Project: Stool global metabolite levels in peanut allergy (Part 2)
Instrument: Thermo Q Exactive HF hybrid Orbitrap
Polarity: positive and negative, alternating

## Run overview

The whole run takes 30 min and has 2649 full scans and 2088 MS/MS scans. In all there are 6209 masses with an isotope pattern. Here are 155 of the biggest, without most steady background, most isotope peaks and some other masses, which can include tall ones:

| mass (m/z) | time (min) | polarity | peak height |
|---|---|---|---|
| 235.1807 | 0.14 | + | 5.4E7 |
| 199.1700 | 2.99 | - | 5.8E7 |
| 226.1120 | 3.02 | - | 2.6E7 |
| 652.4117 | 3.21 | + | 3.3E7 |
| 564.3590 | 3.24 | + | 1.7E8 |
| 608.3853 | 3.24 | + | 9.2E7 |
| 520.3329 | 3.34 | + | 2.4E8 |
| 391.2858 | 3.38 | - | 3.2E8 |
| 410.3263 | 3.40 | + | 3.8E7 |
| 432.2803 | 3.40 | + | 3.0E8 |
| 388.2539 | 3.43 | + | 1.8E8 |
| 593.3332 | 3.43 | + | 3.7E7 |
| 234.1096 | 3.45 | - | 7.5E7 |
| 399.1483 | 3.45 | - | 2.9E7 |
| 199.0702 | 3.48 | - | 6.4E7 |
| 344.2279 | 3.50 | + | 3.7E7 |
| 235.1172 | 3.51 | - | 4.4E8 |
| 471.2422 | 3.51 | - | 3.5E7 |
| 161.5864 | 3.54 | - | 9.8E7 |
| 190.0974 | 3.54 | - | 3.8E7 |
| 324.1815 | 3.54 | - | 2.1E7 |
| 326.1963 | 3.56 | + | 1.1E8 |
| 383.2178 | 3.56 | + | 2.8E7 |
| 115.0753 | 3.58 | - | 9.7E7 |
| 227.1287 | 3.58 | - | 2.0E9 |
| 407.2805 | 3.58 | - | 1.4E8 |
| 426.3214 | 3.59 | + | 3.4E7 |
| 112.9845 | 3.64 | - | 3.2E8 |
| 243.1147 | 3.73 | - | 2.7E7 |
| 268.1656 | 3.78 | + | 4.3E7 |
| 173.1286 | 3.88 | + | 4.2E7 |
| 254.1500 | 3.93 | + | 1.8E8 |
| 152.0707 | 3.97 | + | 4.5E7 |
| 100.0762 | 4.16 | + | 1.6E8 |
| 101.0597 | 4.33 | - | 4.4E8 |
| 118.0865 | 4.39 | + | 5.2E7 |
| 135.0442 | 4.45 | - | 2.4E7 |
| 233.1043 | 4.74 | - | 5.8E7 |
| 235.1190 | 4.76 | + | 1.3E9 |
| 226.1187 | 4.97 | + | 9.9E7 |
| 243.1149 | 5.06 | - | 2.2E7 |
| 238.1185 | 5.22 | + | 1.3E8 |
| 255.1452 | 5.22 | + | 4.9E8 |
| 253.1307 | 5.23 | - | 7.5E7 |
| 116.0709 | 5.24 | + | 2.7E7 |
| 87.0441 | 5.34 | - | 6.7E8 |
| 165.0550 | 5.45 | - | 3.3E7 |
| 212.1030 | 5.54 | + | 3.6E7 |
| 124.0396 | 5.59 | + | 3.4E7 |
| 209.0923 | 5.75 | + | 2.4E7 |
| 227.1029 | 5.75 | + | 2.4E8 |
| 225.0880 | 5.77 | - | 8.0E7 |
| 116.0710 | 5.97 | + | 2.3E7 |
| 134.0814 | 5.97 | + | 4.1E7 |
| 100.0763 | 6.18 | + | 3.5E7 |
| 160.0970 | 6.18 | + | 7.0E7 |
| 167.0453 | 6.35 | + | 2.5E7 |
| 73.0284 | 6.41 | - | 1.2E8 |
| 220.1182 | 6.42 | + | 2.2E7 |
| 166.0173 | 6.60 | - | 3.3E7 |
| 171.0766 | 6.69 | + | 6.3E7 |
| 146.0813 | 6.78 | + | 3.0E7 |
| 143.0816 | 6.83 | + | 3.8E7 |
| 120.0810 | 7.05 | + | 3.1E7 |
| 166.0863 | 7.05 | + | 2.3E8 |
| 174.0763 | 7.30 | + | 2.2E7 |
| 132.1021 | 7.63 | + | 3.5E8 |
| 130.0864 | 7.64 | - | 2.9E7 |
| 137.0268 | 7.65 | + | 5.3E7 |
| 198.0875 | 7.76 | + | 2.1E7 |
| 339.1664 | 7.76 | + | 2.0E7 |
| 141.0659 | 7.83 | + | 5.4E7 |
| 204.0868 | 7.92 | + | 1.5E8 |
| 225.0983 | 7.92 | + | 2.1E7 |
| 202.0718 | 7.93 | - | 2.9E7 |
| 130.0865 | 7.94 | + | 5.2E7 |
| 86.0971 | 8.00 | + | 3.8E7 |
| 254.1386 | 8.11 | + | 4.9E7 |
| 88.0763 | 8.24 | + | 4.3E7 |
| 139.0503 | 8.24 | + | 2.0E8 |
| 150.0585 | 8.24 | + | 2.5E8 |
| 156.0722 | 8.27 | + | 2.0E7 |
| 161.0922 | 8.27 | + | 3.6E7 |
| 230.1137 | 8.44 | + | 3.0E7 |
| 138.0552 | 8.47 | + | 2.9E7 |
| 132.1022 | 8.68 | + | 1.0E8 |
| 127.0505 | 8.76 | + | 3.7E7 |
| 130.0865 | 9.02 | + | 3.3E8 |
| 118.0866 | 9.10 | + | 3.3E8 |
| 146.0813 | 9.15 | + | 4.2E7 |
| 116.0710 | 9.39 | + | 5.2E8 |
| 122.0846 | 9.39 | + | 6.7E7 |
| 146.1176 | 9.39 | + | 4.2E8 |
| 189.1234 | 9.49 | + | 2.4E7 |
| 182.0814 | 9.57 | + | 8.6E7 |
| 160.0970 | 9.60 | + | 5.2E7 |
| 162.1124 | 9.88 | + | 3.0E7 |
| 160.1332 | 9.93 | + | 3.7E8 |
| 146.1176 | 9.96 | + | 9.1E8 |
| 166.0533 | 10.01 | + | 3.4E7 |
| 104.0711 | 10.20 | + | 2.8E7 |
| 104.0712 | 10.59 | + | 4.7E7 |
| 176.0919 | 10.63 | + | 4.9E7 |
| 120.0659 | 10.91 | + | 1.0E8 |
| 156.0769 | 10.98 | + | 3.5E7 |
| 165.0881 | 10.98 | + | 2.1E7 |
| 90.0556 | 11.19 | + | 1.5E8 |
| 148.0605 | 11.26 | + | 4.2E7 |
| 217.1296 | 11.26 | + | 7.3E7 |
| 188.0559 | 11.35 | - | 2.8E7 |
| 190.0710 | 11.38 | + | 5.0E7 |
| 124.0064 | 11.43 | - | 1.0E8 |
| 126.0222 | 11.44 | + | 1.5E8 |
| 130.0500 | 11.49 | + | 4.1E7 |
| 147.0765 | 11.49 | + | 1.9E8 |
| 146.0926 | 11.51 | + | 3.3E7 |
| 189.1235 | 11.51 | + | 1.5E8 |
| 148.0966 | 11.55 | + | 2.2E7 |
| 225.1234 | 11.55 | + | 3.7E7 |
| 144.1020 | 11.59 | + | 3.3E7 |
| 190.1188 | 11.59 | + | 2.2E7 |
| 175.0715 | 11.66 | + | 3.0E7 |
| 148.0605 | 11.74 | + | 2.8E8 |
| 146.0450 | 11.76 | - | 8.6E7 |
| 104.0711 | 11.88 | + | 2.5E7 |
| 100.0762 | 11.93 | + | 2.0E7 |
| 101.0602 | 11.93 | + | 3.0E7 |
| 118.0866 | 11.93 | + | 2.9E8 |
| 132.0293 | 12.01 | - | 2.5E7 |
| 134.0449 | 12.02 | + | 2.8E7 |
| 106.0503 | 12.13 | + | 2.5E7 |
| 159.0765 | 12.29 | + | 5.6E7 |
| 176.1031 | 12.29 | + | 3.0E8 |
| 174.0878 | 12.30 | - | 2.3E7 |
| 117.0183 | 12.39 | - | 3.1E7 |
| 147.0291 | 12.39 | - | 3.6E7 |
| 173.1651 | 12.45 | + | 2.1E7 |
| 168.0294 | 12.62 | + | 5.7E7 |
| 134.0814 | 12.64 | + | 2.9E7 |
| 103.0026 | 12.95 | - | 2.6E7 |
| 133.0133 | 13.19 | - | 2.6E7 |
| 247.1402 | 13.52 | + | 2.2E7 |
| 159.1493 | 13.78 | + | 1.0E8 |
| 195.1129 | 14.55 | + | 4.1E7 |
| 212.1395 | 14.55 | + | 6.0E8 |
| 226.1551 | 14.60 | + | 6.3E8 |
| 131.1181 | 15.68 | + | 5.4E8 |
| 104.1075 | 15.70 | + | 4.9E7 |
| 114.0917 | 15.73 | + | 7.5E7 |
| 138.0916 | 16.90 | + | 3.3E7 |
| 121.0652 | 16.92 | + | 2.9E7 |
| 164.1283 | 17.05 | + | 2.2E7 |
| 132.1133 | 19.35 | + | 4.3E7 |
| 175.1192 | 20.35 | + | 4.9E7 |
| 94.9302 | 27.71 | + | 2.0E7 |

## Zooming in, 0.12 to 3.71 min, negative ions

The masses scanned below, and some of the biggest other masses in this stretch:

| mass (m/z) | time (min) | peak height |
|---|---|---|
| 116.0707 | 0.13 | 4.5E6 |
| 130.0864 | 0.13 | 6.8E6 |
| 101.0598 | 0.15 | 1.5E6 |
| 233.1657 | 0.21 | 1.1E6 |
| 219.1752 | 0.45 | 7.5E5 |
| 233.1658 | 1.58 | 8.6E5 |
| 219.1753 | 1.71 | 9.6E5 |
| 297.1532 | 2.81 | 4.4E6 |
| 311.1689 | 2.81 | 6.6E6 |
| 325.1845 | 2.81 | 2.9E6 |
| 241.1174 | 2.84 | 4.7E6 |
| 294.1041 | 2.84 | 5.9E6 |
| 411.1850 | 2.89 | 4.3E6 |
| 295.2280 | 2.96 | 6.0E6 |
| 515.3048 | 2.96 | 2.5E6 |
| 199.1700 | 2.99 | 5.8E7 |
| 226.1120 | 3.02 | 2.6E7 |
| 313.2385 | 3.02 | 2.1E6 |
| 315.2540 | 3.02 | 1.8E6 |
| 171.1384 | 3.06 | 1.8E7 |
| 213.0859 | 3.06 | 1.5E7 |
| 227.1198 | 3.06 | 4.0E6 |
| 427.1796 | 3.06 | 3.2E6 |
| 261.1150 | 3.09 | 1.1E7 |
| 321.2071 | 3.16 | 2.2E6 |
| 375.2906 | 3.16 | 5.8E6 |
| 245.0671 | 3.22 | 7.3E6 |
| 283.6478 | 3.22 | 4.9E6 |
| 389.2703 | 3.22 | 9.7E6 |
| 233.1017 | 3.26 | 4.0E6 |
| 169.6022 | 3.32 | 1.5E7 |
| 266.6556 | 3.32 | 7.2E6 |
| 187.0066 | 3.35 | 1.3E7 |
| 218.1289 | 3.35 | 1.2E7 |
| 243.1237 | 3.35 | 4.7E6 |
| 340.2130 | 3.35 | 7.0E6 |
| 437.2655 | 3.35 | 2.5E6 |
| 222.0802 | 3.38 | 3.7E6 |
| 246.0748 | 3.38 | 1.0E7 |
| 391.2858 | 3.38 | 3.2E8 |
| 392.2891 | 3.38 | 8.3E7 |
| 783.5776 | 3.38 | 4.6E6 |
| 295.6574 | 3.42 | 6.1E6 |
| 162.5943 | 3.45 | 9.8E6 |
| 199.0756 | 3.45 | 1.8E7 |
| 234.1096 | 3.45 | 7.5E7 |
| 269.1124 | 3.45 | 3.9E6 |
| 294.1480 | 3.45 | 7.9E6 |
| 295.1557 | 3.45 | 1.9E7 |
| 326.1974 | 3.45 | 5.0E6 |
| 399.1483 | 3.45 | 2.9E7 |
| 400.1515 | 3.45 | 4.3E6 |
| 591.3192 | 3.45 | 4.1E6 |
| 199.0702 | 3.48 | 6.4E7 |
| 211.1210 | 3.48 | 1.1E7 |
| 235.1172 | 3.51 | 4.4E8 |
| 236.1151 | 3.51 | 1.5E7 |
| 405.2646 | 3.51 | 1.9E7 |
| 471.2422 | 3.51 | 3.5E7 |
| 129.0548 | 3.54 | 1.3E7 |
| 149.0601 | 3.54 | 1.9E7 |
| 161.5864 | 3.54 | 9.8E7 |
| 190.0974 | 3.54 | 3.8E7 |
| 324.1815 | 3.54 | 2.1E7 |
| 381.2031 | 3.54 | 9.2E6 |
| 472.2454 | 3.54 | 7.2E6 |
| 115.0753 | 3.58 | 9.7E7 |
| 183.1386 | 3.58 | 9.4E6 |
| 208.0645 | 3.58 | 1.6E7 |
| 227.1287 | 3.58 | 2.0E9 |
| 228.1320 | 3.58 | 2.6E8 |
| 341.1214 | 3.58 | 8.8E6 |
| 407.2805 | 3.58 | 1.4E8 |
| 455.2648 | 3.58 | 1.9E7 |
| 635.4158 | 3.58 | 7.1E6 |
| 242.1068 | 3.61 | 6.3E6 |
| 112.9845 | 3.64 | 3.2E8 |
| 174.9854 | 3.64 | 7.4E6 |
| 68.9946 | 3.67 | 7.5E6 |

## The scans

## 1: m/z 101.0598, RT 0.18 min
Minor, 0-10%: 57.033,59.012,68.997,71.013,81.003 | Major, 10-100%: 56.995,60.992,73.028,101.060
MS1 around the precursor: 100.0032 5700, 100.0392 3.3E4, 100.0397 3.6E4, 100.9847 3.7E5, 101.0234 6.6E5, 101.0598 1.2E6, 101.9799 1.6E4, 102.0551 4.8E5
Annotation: Neutral losses: C2H4 to 73.028, C3H6 to 59.012. Formula: undetermined. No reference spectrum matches.

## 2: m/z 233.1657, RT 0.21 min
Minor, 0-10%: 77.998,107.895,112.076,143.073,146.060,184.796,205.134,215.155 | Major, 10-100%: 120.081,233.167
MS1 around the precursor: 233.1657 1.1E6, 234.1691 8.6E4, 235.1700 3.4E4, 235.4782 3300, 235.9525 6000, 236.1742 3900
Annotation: C14H21N2O-; most likely C14H22N2O as [M-H]-. No structure assigned.

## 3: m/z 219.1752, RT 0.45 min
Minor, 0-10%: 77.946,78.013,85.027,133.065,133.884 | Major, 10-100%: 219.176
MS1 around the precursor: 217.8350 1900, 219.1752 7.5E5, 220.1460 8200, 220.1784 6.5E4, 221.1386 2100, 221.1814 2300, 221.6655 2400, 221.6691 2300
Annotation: Tentative composition C15H23O-.

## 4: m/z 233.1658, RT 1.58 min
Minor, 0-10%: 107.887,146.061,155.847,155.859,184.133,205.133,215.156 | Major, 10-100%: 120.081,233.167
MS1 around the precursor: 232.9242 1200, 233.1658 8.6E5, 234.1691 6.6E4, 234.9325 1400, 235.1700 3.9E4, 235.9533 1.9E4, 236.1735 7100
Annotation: C14H21N2O-; most likely C14H22N2O as [M-H]-. No structure assigned.

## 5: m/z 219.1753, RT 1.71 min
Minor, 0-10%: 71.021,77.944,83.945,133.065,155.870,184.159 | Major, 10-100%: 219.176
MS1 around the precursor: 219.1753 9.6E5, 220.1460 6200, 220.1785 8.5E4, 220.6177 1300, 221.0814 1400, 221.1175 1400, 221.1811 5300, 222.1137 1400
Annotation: Tentative composition C15H23O-. A better scan would help confirm this.

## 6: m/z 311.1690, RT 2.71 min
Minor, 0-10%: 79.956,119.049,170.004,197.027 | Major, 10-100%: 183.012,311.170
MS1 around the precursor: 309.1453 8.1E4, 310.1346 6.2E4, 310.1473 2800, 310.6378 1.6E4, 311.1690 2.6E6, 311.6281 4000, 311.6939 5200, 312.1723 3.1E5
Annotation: C17H27O3S-; most likely C17H28O3S as [M-H]-. No structure assigned.
Possible structures for C17H28O3S [M-H]- (probability): 4-undecan-3-ylbenzenesulfonic acid, CCCCCCCCC(CC)c1ccc(S(=O)(=O)O)cc1: 0.13 | 4-undecan-6-ylbenzenesulfonic acid, CCCCCC(CCCCC)c1ccc(S(=O)(=O)O)cc1: 0.11 | C11-LAS, CCCCCCC(CCCC)c1ccc(S(=O)(=O)O)cc1: 0.07 | 4-undecan-2-ylbenzenesulfonic acid, CCCCCCCCCC(C)c1ccc(S(=O)(=O)O)cc1: 0.07 | not listed: 0.62
Annotated peaks: 311.170 = C17H27O3S- (precursor) | 197.027 = C9H9O3S- loss of C8H18 | 183.012 = C8H7O3S- loss of C9H20

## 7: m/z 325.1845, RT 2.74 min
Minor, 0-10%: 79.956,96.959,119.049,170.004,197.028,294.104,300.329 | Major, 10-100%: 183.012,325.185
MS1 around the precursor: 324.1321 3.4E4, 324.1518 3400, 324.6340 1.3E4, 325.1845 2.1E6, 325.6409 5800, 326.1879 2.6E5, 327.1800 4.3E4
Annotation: C18H29O3S-; most likely C18H30O3S as [M-H]-. No structure assigned.
Possible structures for C18H30O3S [M-H]- (probability): 4-dodecan-3-ylbenzenesulfonic acid, CCCCCCCCCC(CC)c1ccc(S(=O)(=O)O)cc1: 0.14 | 2-dodecan-3-ylbenzenesulfonic acid, CCCCCCCCCC(CC)c1ccccc1S(=O)(=O)O: 0.05 | 4-dodecan-2-ylbenzenesulfonic acid, CCCCCCCCCCC(C)c1ccc(S(=O)(=O)O)cc1: 0.05 | not listed: 0.76
Annotated peaks: 325.185 = C18H29O3S- (precursor) | 197.028 = C9H9O3S- loss of C9H20 | 183.012 = C8H7O3S- loss of C10H22

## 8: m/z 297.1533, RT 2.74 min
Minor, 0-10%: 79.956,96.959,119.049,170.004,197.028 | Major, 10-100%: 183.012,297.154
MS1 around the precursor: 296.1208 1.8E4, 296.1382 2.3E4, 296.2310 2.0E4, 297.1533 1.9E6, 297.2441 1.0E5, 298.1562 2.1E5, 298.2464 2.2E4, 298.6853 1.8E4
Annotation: Tentatively 4-decan-3-ylbenzenesulfonic acid, CCCCCCCC(CC)c1ccc(S(=O)(=O)O)cc1 or a related isomer (C16H26O3S, [M-H]-).
Possible structures for C16H26O3S [M-H]- (probability): 4-decan-3-ylbenzenesulfonic acid, CCCCCCCC(CC)c1ccc(S(=O)(=O)O)cc1: 0.26 | 4-decan-5-ylbenzenesulfonic acid, CCCCCC(CCCC)c1ccc(S(=O)(=O)O)cc1: 0.13 | C10-LAS, CCCCCCC(CCC)c1ccc(S(=O)(=O)O)cc1: 0.10 | 4-decan-2-ylbenzenesulfonic acid, CCCCCCCCC(C)c1ccc(S(=O)(=O)O)cc1: 0.09 | not listed: 0.42
Annotated peaks: 297.154 = C16H25O3S- (precursor) | 197.028 = C9H9O3S- loss of C7H16 | 183.012 = C8H7O3S- loss of C8H18

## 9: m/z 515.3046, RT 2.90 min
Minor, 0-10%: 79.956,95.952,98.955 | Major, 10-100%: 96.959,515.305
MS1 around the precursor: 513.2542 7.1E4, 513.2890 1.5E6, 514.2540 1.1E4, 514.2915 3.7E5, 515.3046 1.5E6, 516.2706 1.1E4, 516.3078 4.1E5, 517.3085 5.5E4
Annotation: C27H47O7S-; most likely C27H48O7S as [M-H]-. No structure assigned.

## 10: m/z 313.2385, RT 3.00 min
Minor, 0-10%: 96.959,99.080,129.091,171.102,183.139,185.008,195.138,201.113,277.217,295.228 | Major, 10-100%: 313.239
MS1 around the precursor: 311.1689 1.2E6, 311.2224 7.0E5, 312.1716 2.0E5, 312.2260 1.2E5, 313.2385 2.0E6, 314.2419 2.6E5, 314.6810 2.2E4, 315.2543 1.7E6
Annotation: C18H33O4-; most likely C18H34O4 as [M-H]-. No structure assigned.
Annotated peaks: 313.239 = C18H33O4- (precursor) | 295.228 = C18H31O3- loss of H2O | 277.217 = C18H29O2- loss of 2 H2O | 201.113 = C10H17O4- loss of C8H16 | 183.139 = C11H19O2- loss of C7H14O2 | 171.102 = C9H15O3- loss of C9H18O | 129.091 = C7H13O2- loss of C11H20O2

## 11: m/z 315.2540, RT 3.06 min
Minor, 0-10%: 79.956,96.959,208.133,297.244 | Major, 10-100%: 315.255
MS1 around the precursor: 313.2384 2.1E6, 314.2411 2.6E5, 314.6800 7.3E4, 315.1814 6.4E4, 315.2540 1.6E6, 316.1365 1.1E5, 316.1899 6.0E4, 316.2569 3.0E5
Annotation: C18H35O4-; most likely C18H36O4 as [M-H]-. No structure assigned.

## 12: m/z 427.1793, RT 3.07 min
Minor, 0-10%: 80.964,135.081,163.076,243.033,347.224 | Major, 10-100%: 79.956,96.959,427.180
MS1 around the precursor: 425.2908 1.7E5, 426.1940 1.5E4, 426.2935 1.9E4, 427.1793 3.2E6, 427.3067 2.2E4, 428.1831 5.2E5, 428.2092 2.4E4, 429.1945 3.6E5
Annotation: Tentative composition C21H31O7S-. A better scan would help confirm this.

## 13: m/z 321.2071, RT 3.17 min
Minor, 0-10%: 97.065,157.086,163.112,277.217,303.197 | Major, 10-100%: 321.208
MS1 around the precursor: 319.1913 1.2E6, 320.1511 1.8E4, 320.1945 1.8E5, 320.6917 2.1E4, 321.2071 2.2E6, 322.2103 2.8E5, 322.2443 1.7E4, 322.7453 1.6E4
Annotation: Ion formula C19H29O4-; adduct and structure open.
Annotated peaks: 321.208 = C19H29O4- (precursor) | 303.197 = C19H27O3- loss of H2O | 277.217 = C18H29O2- loss of CO2

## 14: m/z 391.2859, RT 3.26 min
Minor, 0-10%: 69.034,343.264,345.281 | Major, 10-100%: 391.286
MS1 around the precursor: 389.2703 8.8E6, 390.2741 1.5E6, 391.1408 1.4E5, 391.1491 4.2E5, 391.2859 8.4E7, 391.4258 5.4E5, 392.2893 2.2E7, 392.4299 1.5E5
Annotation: Ion formula C24H39O4-; adduct and structure open. Class: Steroids and steroid derivatives.
Annotated peaks: 391.286 = C24H39O4- (precursor) | 345.281 = C23H37O2- loss of CH2O2 | 343.264 = C23H35O2- loss of CH4O2

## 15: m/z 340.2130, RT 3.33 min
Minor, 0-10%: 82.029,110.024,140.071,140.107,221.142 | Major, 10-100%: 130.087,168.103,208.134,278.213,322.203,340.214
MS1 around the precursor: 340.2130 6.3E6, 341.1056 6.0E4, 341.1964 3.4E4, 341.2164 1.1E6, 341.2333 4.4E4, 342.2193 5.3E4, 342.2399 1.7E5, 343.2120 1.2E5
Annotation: C18H30NO5-; most likely C18H31NO5 as [M-H]-. No structure assigned.
Annotated peaks: 340.214 = C18H30NO5- (precursor) | 322.203 = C18H28NO4- loss of H2O | 278.213 = C17H28NO2- loss of CH2O3 | 208.134 = C12H18NO2- loss of C6H12O3 | 168.103 = C9H14NO2- loss of C9H16O3

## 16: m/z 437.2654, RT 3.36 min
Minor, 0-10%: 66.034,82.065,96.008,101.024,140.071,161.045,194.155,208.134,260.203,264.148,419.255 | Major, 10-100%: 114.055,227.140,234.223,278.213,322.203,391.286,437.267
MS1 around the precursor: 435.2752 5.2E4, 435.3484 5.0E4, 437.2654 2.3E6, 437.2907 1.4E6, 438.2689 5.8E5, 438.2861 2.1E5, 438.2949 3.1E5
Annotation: Tentative composition C23H37N2O6-.
Annotated peaks: 437.267 = C23H37N2O6- (precursor) | 419.255 = C23H35N2O5- loss of H2O | 322.203 = C18H28NO4- loss of C5H9NO2 | 278.213 = C17H28NO2- loss of C6H9NO4 | 260.203 = C17H26NO- loss of C6H11NO5 | 234.223 = C16H28N- | 227.140 = C11H19N2O3- | 208.134 = C12H18NO2- | 161.045 = C6H9O5-

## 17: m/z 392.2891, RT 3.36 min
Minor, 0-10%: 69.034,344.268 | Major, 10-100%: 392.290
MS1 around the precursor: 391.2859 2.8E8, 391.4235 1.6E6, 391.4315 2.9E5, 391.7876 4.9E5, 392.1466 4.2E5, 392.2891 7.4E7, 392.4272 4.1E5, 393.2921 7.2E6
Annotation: Ion formula C24H39O4-; adduct and structure open. The selected precursor is its M+1 isotope peak.

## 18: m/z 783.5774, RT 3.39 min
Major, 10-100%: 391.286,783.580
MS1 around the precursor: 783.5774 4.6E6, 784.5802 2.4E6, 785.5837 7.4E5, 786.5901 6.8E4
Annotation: Ion formula C48H79O8-; adduct and structure open. This ion alone may not settle the call.
Annotated peaks: 783.580 = C48H79O8- (precursor) | 391.286 = C24H39O4-

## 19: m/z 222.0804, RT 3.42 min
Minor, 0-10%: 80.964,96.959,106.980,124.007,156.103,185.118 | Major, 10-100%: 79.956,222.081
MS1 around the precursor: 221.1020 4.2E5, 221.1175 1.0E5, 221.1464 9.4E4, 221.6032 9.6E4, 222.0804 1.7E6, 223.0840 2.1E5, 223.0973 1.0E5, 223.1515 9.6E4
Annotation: Likely inorganic or metal-containing ion.

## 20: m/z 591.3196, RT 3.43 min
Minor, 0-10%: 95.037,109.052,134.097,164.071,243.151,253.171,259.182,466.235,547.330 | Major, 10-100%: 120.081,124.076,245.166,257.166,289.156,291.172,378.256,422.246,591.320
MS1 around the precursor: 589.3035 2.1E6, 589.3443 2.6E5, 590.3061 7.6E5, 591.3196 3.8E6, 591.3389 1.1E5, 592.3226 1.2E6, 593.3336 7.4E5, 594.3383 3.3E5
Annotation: Ion formula C33H43N4O6-; adduct and structure open.
Annotated peaks: 591.320 = C33H43N4O6- (precursor) | 547.330 = C32H43N4O4- loss of CO2 | 466.235 = C26H32N3O5- loss of C7H11NO | 422.246 = C25H32N3O3- loss of C8H11NO3 | 378.256 = C24H32N3O- | 291.172 = C16H23N2O3- | 289.156 = C16H21N2O3- | 259.182 = C16H23N2O- | 257.166 = C16H21N2O- | 253.171 = C17H21N2- | 245.166 = C15H21N2O- | 243.151 = C15H19N2O- | 164.071 = C9H10NO2- | 124.076 = C5H8N4-• | 109.052 = C4H5N4-

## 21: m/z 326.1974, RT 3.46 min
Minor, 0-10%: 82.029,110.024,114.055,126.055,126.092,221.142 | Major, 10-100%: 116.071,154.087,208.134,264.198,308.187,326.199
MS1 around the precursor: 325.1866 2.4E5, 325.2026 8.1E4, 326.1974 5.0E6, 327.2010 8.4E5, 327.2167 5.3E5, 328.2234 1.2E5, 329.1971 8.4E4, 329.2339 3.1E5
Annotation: Ion formula C17H28NO5-; adduct and structure open.
Annotated peaks: 326.199 = C17H28NO5- (precursor) | 308.187 = C17H26NO4- loss of H2O | 264.198 = C16H26NO2- loss of CH2O3 | 208.134 = C12H18NO2- loss of C5H10O3 | 154.087 = C8H12NO2- loss of C9H16O3 | 126.055 = C6H8NO2- | 110.024 = C5H4NO2-

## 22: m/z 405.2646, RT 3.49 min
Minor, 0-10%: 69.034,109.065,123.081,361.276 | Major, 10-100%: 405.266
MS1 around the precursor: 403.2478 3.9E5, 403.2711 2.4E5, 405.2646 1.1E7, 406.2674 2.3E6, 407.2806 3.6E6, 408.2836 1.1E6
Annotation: Ion formula C24H37O5-; adduct and structure open.

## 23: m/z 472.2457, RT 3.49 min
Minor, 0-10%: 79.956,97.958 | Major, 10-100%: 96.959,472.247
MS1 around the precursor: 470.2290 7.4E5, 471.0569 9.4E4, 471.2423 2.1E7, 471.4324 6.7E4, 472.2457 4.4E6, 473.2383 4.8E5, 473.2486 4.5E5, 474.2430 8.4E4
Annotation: Ion formula C24H39O7S-; adduct and structure open. The selected precursor is its M+1 isotope peak.

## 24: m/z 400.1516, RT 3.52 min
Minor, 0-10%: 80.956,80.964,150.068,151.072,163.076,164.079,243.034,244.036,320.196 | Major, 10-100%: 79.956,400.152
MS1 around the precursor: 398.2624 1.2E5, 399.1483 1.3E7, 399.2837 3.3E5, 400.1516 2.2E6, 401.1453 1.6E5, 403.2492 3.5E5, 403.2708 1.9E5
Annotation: Tentative composition C19H27O7S-. The selected precursor is its M+1 isotope peak.

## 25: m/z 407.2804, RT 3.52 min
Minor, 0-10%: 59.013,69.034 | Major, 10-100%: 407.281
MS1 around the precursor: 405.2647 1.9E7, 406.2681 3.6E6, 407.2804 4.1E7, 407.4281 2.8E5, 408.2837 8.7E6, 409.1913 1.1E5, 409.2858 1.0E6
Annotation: Tentative composition C24H39O5-.

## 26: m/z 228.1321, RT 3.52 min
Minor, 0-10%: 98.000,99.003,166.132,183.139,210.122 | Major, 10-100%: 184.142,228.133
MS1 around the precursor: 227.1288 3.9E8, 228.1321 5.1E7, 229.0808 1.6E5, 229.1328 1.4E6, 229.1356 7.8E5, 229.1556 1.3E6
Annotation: Tentative composition C12H19O4-. The selected precursor is its M+1 isotope peak.

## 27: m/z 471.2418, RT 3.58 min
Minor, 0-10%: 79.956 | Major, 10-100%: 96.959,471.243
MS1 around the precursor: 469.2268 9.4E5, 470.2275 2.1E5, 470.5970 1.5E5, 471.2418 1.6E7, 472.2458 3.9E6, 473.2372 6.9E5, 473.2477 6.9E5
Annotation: Tentative composition C24H39O7S-. A better scan would help confirm this.

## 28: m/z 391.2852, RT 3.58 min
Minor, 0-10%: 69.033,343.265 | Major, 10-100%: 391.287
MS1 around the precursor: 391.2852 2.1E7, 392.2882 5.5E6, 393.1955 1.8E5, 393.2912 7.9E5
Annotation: Ion formula C24H39O4-; adduct and structure open.

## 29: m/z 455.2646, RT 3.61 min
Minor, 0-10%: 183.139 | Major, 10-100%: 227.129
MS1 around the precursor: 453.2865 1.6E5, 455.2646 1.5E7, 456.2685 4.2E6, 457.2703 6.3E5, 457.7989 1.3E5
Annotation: Ion formula C24H39O8-; adduct and structure open. Class: Carboxylic acids and derivatives.
Annotated peaks: 227.129 = C12H19O4- | 183.139 = C11H19O2-

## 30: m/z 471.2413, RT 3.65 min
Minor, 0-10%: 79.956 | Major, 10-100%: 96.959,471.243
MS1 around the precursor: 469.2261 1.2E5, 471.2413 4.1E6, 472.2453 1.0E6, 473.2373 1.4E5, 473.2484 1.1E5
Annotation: Tentative composition C24H39O7S-. A better scan would help confirm this.

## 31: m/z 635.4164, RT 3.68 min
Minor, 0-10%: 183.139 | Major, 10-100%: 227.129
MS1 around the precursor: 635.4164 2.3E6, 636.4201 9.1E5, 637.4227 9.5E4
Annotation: Tentative composition C36H59O9-.
Annotated peaks: 227.129 = C12H19O4- | 183.139 = C11H19O2-

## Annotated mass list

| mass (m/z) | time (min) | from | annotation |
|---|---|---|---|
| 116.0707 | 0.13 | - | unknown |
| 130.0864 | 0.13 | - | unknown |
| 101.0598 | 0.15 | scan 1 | unknown |
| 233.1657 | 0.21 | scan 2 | probably C14H22N2O [M-H]- |
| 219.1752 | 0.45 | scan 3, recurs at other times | tentatively C15H23O- (perhaps background, or a peak's tail) |
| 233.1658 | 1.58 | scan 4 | probably C14H22N2O [M-H]- |
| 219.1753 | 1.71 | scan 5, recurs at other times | tentatively C15H23O- (perhaps background, or a peak's tail) |
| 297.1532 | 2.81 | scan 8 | tentatively 4-decan-3-ylbenzenesulfonic acid or an isomer, C16H26O3S [M-H]-, usually a lab contaminant |
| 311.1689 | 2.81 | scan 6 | probably C17H28O3S [M-H]- |
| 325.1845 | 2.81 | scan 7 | probably C18H30O3S [M-H]- |
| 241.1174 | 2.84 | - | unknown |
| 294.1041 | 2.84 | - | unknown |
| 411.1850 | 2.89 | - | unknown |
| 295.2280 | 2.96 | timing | probably [M-H-H2O]- of the molecule that gives 313.2385 (C18H34O4) |
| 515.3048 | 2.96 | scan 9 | probably C27H48O7S [M-H]- |
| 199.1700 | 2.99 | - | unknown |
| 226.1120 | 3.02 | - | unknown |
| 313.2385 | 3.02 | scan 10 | probably C18H34O4 [M-H]- |
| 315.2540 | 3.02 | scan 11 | probably C18H36O4 [M-H]- |
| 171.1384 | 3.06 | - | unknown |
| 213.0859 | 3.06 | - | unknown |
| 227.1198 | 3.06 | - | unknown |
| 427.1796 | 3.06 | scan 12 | tentatively C21H31O7S- |
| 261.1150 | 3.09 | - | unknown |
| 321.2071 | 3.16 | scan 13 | C19H29O4- |
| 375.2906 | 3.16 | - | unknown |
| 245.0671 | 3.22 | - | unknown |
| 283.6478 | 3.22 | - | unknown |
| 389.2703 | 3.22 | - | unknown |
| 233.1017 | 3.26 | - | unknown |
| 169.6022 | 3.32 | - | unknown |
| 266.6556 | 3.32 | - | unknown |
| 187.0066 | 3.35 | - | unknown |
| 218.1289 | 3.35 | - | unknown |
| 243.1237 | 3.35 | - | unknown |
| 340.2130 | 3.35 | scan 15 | probably C18H31NO5 [M-H]- |
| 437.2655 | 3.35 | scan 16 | tentatively C23H37N2O6- |
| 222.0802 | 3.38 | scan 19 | probably an inorganic or metal-containing ion |
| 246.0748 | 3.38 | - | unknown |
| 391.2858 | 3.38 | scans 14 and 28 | C24H39O4- |
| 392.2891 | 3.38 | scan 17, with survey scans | probably an isotope peak of 391.2858 |
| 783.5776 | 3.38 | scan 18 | probably C48H79O8- |
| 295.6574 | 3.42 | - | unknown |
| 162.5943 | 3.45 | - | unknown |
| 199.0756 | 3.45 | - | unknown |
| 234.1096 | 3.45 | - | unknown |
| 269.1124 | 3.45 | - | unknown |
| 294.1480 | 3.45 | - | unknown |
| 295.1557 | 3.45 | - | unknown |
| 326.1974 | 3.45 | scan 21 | C17H28NO5- |
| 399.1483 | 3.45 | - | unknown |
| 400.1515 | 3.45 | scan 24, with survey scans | probably an isotope peak of 399.1483 |
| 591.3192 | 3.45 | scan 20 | C33H43N4O6- |
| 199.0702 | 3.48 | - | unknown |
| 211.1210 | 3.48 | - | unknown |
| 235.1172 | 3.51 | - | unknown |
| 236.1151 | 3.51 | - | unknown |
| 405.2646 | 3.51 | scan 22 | probably C24H37O5- |
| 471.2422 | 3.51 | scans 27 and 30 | tentatively C24H39O7S- |
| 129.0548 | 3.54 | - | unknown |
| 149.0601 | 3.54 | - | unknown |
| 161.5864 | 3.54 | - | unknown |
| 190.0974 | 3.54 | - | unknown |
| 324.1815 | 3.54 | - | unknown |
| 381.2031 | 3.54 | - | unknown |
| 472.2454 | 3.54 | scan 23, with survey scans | probably an isotope peak of 471.2422 |
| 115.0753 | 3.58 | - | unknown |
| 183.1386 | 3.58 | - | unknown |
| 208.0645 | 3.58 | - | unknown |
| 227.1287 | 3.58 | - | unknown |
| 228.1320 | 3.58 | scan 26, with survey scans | probably an isotope peak of 227.1287 |
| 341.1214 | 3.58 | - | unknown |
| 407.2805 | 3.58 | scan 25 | tentatively C24H39O5- |
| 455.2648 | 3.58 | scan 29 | C24H39O8- |
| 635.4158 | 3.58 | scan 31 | tentatively C36H59O9- |
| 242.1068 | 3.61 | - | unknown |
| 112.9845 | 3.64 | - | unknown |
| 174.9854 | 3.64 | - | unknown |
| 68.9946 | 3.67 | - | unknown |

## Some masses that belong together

- At 3.02 min, 2 masses probably come from one molecule, C18H34O4: 313.2385 [M-H]- and 295.2280 [M-H-H2O]-.